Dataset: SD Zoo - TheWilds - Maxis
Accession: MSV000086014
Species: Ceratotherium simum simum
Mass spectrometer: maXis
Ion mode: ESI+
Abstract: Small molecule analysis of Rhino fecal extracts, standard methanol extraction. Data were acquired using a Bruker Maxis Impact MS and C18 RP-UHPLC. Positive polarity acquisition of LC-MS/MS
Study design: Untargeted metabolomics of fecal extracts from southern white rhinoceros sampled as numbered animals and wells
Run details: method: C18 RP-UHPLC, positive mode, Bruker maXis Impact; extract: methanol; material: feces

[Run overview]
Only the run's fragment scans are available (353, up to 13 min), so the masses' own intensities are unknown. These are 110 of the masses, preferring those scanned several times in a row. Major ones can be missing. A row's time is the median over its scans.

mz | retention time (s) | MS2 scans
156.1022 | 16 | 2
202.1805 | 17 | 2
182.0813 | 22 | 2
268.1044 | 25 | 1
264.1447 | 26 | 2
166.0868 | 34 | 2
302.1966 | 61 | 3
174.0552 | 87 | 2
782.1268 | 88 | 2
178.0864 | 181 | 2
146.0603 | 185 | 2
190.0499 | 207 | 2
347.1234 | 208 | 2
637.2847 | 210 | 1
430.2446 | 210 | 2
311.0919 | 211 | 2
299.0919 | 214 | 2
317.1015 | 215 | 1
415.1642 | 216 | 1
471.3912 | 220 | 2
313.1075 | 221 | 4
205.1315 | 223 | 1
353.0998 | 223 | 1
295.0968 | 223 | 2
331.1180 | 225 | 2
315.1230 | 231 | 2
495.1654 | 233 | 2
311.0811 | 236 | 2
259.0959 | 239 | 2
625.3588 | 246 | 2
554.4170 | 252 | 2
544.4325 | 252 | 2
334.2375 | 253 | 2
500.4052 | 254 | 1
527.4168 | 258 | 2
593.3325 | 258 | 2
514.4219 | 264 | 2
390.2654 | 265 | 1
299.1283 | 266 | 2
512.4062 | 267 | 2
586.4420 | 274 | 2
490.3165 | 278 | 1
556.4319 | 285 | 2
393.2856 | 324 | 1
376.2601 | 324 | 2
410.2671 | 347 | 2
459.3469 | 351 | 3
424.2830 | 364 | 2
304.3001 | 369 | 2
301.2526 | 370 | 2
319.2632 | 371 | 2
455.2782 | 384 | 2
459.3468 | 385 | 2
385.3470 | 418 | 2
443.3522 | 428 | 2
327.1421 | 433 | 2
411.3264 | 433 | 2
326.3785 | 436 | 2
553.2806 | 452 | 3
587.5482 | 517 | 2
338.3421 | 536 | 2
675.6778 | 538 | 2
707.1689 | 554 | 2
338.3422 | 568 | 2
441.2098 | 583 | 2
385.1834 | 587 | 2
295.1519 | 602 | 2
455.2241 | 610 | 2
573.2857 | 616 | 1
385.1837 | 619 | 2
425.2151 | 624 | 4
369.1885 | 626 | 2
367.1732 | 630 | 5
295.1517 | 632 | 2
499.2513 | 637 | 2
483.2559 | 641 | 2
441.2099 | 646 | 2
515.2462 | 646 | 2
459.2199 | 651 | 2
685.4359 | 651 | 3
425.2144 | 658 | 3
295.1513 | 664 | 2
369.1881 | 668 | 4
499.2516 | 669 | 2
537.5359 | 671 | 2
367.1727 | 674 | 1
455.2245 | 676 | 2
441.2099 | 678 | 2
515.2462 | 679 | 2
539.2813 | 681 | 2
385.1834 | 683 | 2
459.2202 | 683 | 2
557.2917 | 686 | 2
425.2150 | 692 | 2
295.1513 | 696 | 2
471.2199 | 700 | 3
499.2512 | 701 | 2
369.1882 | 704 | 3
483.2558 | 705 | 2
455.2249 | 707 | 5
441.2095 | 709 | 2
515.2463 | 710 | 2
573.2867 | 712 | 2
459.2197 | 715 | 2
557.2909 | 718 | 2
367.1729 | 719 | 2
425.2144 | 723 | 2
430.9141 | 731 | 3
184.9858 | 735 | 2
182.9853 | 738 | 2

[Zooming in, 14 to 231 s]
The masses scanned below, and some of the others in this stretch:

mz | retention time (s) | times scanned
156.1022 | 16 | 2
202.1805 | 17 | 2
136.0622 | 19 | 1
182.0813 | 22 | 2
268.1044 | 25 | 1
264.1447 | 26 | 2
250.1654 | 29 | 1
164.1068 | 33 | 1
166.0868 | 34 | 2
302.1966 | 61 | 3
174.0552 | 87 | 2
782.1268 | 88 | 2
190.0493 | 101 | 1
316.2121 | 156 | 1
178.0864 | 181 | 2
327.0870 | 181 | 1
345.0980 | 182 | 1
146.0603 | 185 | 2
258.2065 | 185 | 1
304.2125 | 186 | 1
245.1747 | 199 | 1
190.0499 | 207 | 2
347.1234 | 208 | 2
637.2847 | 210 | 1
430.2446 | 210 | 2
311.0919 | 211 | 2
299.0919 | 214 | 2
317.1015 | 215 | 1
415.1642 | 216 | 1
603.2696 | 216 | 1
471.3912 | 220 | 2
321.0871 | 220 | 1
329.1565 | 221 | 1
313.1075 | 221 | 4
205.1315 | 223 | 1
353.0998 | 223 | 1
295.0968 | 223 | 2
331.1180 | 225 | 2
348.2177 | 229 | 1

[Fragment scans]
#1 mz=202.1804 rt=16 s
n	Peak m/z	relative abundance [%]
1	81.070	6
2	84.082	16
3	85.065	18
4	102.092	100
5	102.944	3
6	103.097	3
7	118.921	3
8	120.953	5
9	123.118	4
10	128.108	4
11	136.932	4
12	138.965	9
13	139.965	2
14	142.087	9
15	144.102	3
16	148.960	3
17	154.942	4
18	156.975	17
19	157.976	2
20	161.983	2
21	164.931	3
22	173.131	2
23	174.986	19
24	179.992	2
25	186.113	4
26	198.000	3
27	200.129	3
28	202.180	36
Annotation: Fragments: 102.092 C5H12NO+, 85.065 C5H9O+. Tentatively 4-Hydroxy-1-(2-hydroxyethyl)-2,2,6,6-tetramethylpiperidine, CC1(C)CC(O)CC(C)(C)N1CCO (C11H23NO2, [M+H]+). Estimated probability 0.51.
Ranked candidates for C11H23NO2 [M+H]+:
4-Hydroxy-1-(2-hydroxyethyl)-2,2,6,6-tetramethylpiperidine, CC1(C)CC(O)CC(C)(C)N1CCO, p=0.51
1-(2-hydroxyethyl)-2,2,5,5-tetramethylpiperidin-4-ol, CC1(C)CN(CCO)C(C)(C)CC1O, p=0.03
none of these, p=0.46

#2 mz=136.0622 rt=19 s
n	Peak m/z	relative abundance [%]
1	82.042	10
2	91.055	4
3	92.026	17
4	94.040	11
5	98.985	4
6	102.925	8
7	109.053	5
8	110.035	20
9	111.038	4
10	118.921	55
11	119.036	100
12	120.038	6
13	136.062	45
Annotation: Precursor loses NH3 to 119.036. Tentative composition C5H6N5+. This spectrum alone may not be enough to confirm it. Estimated probability 0.80.

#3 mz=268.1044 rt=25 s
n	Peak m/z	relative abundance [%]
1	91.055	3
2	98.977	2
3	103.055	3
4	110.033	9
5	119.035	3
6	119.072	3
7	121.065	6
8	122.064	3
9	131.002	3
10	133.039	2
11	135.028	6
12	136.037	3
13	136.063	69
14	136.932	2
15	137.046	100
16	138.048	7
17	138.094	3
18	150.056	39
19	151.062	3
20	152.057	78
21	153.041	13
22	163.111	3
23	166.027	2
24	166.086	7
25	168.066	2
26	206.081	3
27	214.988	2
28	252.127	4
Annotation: Precursor loses C5H8O4 to 136.063. Assigned product ions: 153.041 C5H5N4O2+, 152.057 C5H6N5O+, 150.056 C8H8NO2+, 136.063 C5H6N5+. Tentatively Adenosine, Nc1ncnc2c1ncn2C1OC(CO)C(O)C1O (C10H13N5O4, [M+H]+). Estimated probability 0.64. Class: Purine nucleosides.
Ranked candidates for C10H13N5O4 [M+H]+:
Adenosine, Nc1ncnc2c1ncn2C1OC(CO)C(O)C1O, p=0.64
2'-Deoxyguanosine, N=c1nc(O)c2ncn(C3CC(O)C(CO)O3)c2[nH]1, p=0.03
none of these, p=0.33

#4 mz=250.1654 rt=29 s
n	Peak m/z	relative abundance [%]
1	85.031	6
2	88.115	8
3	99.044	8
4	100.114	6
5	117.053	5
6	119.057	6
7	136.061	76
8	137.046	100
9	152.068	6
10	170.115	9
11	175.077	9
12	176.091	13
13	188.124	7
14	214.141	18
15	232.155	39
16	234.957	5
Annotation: Precursor loses H2O to 232.155. Tentative composition C11H24NO5+. This scan alone may not settle the call. Estimated probability 0.86.
Ranked candidates for C11H23NO5 [M+H]+:
3,4,5,6-tetrahydroxy-2-(pentylamino)hexanal, CCCCCNC(C=O)C(O)C(O)C(O)CO, p=0.08
1-butyl-2,6-bis(hydroxymethyl)piperidine-3,4,5-triol, CCCCN1C(CO)C(O)C(O)C(O)C1CO, p=0.03
none of these, p=0.89

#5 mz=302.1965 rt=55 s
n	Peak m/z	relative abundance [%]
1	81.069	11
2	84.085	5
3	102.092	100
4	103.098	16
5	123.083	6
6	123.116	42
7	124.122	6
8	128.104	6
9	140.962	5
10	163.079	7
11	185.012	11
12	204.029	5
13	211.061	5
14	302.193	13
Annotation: Tentative composition C15H28NO5+. This scan alone may not settle the call. Estimated probability 0.74.

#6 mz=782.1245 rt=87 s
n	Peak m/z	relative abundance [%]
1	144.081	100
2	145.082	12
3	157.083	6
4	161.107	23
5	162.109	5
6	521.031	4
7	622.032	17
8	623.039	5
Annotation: By mass alone: 161.107 C10H13N2+, 144.081 C10H10N+. No confident formula. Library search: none.

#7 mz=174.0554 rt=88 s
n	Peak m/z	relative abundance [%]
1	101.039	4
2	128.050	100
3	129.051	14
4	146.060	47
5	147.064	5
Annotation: Precursor loses CO to 146.060, CH2O2 to 128.050. Peaks explained: 146.060 C9H8NO+, 128.050 C9H6N+. Tentatively 2-quinolinecarboxylic acid, O=C(O)c1ccc2ccccc2n1 (C10H7NO2, [M+H]+). Estimated probability 0.64.
Ranked candidates for C10H7NO2 [M+H]+:
2-quinolinecarboxylic acid, O=C(O)c1ccc2ccccc2n1, p=0.64
none of these, p=0.36

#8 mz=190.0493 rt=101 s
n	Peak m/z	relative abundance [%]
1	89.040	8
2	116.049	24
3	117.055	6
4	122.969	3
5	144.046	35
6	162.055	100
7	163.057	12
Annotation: Precursor loses CO to 162.055, C2H2O3 to 116.049. [M+H]+ of C10H7NO3, probably Kynurenic acid, O=C(O)c1cc(=O)c2ccccc2[nH]1. Estimated probability 0.80. Class: Quinolines and derivatives. This scan alone may not settle the call.
Ranked candidates for C10H7NO3 [M+H]+:
Kynurenic acid, O=C(O)c1cc(=O)c2ccccc2[nH]1, p=0.80
none of these, p=0.20

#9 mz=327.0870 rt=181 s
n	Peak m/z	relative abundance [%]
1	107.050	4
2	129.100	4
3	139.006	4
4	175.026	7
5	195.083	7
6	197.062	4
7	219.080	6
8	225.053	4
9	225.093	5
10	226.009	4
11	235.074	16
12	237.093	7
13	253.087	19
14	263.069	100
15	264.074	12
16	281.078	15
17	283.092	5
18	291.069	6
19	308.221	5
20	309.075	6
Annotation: Precursor loses C2H2O3 to 253.087. Composition C18H15O6+; not identified further. This scan alone may not settle the call.

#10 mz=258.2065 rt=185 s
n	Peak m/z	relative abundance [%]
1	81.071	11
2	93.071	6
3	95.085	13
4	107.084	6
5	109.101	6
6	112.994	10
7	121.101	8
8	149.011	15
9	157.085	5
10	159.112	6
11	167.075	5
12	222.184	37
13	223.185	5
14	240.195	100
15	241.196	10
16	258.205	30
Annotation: Precursor loses H2O to 240.195. Composition C14H28NO3+; not identified further. This scan alone may not settle the call. Estimated probability 0.93.

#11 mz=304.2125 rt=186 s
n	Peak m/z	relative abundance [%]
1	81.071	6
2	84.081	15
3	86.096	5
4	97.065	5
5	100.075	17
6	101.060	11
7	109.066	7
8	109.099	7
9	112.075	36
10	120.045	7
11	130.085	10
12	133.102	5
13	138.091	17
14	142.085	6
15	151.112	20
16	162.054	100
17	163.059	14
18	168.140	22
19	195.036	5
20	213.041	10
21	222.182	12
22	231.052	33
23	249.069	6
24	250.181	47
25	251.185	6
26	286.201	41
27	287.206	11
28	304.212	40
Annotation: Precursor loses 3 H2O to 250.181. Fragments: 286.201 C15H28NO4+, 250.181 C15H24NO2+. Ion C15H30NO5+, likely [M+H]+ of C15H29NO5; structure open. Estimated probability 0.96.
Ranked candidates for C15H29NO5 [M+H]+:
O=C(O)CCCCCCCC(O)CNCCCCC(=O)O (in silico), p=0.11
none of these, p=0.89

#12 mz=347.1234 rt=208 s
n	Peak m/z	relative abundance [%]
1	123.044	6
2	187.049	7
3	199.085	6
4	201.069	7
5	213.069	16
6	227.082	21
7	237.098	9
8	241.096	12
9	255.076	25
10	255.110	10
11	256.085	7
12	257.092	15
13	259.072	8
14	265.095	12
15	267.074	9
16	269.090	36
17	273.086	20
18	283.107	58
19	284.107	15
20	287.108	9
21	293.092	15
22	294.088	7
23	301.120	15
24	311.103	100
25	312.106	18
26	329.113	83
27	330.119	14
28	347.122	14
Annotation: Precursor loses H2O to 329.113, 2 H2O to 311.103, 3 H2O to 293.092, CH2O2 + H2O to 283.107. Ion C17H19N2O6+, likely [M+H]+ of C17H18N2O6; structure open. Estimated probability 0.85.
Ranked candidates for C17H18N2O6 [M+H]+:
O=Cc1cc(CCC(=O)O)c(Cc2[nH]c(C=O)cc2CCC(=O)O)[nH]1, p=0.20
none of these, p=0.80

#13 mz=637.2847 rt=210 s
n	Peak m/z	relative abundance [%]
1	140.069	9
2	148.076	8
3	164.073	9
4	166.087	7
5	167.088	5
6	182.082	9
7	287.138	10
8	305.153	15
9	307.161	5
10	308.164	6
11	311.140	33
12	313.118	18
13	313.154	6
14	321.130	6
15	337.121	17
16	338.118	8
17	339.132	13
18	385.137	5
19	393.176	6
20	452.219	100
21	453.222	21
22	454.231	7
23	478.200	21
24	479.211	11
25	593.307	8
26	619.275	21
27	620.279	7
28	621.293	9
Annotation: Precursor loses H2O to 619.275. Fragment formulas: 619.275 C33H39N4O8+, 452.219 C25H30N3O5+, 311.140 C18H19N2O3+. Ion C33H41N4O9+, likely [M+H]+ of C33H40N4O9; structure open. Estimated probability 0.89.
Ranked candidates for C33H40N4O9 [M+H]+:
CC1=C(CCC(=O)O)C(=Cc2[nH]c(CC3NC(=O)C(C(O)CO)=C3C)c(C)c2CCC(=O)O)N=C1C=C1NC(=O)C(C)=C1CCO (in silico), p=0.06
Cc1c(C=O)[nH]c(Cc2[nH]c3c(c2C)C(=O)C(C(=O)O)C3c2[nH]c(CC3NC(=O)C(CO)C3C)c(C)c2CCC(=O)O)c1CCO (in silico), p=0.04
none of these, p=0.90

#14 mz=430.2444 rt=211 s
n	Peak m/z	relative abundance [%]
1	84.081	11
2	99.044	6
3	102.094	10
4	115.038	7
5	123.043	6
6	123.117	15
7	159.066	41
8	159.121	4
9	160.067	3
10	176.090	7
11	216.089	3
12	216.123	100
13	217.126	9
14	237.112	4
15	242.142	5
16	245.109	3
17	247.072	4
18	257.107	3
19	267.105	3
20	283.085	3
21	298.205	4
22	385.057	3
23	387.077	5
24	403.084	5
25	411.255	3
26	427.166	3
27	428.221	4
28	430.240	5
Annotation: By mass alone: 123.117 C9H15+, 84.081 C5H10N+. No confident formula. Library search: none.

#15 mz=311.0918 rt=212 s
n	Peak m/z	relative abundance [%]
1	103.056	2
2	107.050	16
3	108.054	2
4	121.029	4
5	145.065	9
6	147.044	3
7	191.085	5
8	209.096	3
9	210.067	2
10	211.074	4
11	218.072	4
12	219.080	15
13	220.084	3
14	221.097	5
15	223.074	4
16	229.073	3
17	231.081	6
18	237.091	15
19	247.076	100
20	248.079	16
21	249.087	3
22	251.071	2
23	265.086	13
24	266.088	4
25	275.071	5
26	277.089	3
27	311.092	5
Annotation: Precursor loses CH2O2 to 265.086, CH2O2 + H2O to 247.076, C2H2O3 to 237.091. Ion C18H15O5+, likely [M+H]+ of C18H14O5; structure open. Estimated probability 0.88.

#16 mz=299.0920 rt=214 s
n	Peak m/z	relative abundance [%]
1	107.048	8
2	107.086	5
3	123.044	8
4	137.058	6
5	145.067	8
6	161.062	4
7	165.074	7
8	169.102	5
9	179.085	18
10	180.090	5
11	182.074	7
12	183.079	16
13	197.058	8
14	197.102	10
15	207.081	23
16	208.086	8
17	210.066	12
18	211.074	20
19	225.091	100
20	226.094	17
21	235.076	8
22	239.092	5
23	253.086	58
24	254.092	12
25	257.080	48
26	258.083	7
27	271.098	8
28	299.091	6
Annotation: Precursor loses CH2O2 to 253.086. Composition C17H15O5+; not identified further. This scan alone may not settle the call. Estimated probability 0.98.
Ranked candidates for C17H14O5 [M+H]+:
Eutypoid D, O=C1OCC(Cc2ccc(O)cc2)=C1c1cc(O)cc(O)c1, p=0.17
O=C1C=C(c2ccc(O)cc2O)C(Cc2ccc(O)cc2)O1, p=0.07
O=C1OC(Cc2ccc(O)cc2)C(c2ccc(O)cc2)=C1O, p=0.04
O=C1OCC(Cc2cc(O)cc(O)c2)=C1c1ccc(O)cc1, p=0.04
Ornatipolide, O=C1Cc2ccc(cc2)Oc2cc(ccc2O)CCOC1=O, p=0.03
none of these, p=0.65

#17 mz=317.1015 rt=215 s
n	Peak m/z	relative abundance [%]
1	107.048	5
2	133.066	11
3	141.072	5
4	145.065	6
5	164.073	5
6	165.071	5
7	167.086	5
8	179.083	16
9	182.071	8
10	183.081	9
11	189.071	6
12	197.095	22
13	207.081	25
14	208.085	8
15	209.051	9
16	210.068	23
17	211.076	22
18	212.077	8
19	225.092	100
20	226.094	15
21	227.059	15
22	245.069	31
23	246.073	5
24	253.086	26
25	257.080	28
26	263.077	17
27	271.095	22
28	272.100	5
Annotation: Precursor loses C2H4O2 to 257.080, CH2O2 + H2O to 253.086. Tentative composition C17H17O6+. Another ion of the same compound would help confirm this. Estimated probability 0.52.

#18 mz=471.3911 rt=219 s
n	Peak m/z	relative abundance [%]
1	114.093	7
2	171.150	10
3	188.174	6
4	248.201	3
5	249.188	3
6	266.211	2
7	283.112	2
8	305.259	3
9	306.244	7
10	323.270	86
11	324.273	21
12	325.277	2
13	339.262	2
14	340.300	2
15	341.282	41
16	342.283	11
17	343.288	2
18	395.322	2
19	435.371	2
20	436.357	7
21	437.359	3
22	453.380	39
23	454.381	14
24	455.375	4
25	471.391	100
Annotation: Precursor loses H2O to 453.380. By mass alone: 171.150 C9H19N2O+, 114.093 C6H12NO+. Candidate ion formulas, none certain: C25H51N4O4+ 0.27. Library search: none.

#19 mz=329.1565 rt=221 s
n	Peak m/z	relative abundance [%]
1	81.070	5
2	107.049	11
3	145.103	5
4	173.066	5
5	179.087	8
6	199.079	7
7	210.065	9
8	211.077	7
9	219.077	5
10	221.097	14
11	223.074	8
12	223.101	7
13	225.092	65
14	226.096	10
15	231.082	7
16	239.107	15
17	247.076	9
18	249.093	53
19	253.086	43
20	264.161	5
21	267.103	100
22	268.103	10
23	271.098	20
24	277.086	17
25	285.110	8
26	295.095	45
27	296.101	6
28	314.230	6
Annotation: Likely metal adduct ion. Estimated probability 0.61.

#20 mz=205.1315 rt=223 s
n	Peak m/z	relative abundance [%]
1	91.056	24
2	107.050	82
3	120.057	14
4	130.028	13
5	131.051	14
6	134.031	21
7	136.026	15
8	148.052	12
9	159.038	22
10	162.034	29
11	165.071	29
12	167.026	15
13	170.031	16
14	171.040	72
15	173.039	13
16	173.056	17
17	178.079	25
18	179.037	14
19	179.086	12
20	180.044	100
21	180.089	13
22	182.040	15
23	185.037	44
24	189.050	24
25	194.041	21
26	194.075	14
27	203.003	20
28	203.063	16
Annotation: Tentative composition C10H18N2NaO+. Another ion of the same compound would help confirm this. Much of the strong signal is not assigned to this ion.

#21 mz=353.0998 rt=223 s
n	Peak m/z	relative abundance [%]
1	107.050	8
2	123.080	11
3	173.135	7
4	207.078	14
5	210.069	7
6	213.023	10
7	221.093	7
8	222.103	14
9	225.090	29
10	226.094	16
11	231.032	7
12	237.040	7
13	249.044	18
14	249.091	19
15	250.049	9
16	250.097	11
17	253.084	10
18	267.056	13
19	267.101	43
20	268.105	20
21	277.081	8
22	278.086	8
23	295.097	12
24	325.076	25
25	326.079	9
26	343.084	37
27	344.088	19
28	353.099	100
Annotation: Precursor loses C3H2O3 to 267.101. Tentative composition C18H18NaO6+. This scan alone may not settle the call.

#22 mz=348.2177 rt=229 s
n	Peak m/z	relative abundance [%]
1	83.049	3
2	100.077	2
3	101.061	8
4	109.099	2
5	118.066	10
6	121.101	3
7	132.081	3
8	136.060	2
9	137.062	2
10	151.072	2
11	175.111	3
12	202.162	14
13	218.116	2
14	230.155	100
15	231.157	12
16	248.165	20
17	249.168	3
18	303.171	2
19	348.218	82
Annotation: Composition C20H30NO4+; not identified further. This scan alone may not settle the call. Estimated probability 0.98.

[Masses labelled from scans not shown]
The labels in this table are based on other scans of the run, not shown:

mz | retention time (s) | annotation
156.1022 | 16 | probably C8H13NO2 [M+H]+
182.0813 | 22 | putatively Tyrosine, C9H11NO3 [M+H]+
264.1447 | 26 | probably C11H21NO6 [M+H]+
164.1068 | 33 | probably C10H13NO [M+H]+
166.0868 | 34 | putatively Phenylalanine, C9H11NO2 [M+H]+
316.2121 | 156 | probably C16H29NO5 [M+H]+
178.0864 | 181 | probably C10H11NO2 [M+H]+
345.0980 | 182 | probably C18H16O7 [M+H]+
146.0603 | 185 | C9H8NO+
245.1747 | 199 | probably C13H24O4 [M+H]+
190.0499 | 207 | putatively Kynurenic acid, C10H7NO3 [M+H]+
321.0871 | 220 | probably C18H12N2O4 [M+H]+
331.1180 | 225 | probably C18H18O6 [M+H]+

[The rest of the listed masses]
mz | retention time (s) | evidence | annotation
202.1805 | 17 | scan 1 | tentatively 4-Hydroxy-1-(2-hydroxyethyl)-2,2,6,6-tetramethylpiperidine, C11H23NO2 [M+H]+, usually a lab contaminant
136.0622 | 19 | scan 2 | tentatively C5H6N5+
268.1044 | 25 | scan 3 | tentatively Adenosine, C10H13N5O4 [M+H]+
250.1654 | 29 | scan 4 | tentatively C11H24NO5+
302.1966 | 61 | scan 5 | tentatively C15H28NO5+
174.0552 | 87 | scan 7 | tentatively 2-quinolinecarboxylic acid, C10H7NO2 [M+H]+
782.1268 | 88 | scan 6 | unknown
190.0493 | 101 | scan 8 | likely Kynurenic acid, C10H7NO3 [M+H]+
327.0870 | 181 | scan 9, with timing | probably [M+H-H2O]+ of the molecule that gives 345.0980 (C18H16O7)
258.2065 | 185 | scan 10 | probably C14H28NO3+
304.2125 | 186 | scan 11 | probably C15H29NO5 [M+H]+
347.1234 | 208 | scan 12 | probably C17H18N2O6 [M+H]+
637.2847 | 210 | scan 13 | probably C33H40N4O9 [M+H]+
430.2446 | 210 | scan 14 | unknown
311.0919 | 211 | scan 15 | probably C18H14O5 [M+H]+
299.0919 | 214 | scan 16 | probably C17H15O5+
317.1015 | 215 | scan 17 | tentatively C17H17O6+
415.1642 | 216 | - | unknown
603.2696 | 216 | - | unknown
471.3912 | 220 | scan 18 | unknown
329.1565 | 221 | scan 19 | probably a metal adduct ion
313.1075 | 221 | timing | probably [M+H-H2O]+ of the molecule that gives 331.1180 (C18H18O6)
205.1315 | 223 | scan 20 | tentatively C10H18N2NaO+ (the spectrum may be mixed)
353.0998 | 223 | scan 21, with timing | probably [M+Na]+ of the molecule that gives 331.1180 (C18H18O6)
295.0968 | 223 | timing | probably [M+H-2H2O]+ of the molecule that gives 331.1180 (C18H18O6)
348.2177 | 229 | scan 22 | probably C20H30NO4+

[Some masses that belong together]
- At 182 s, 2 masses probably come from one molecule, C18H16O7: 345.0980 [M+H]+ and 327.0870 [M+H-H2O]+.
- At 225 s, 4 masses probably come from one molecule, C18H18O6: 331.1180 [M+H]+, 353.0998 [M+Na]+, 313.1075 [M+H-H2O]+ and 295.0968 [M+H-2H2O]+.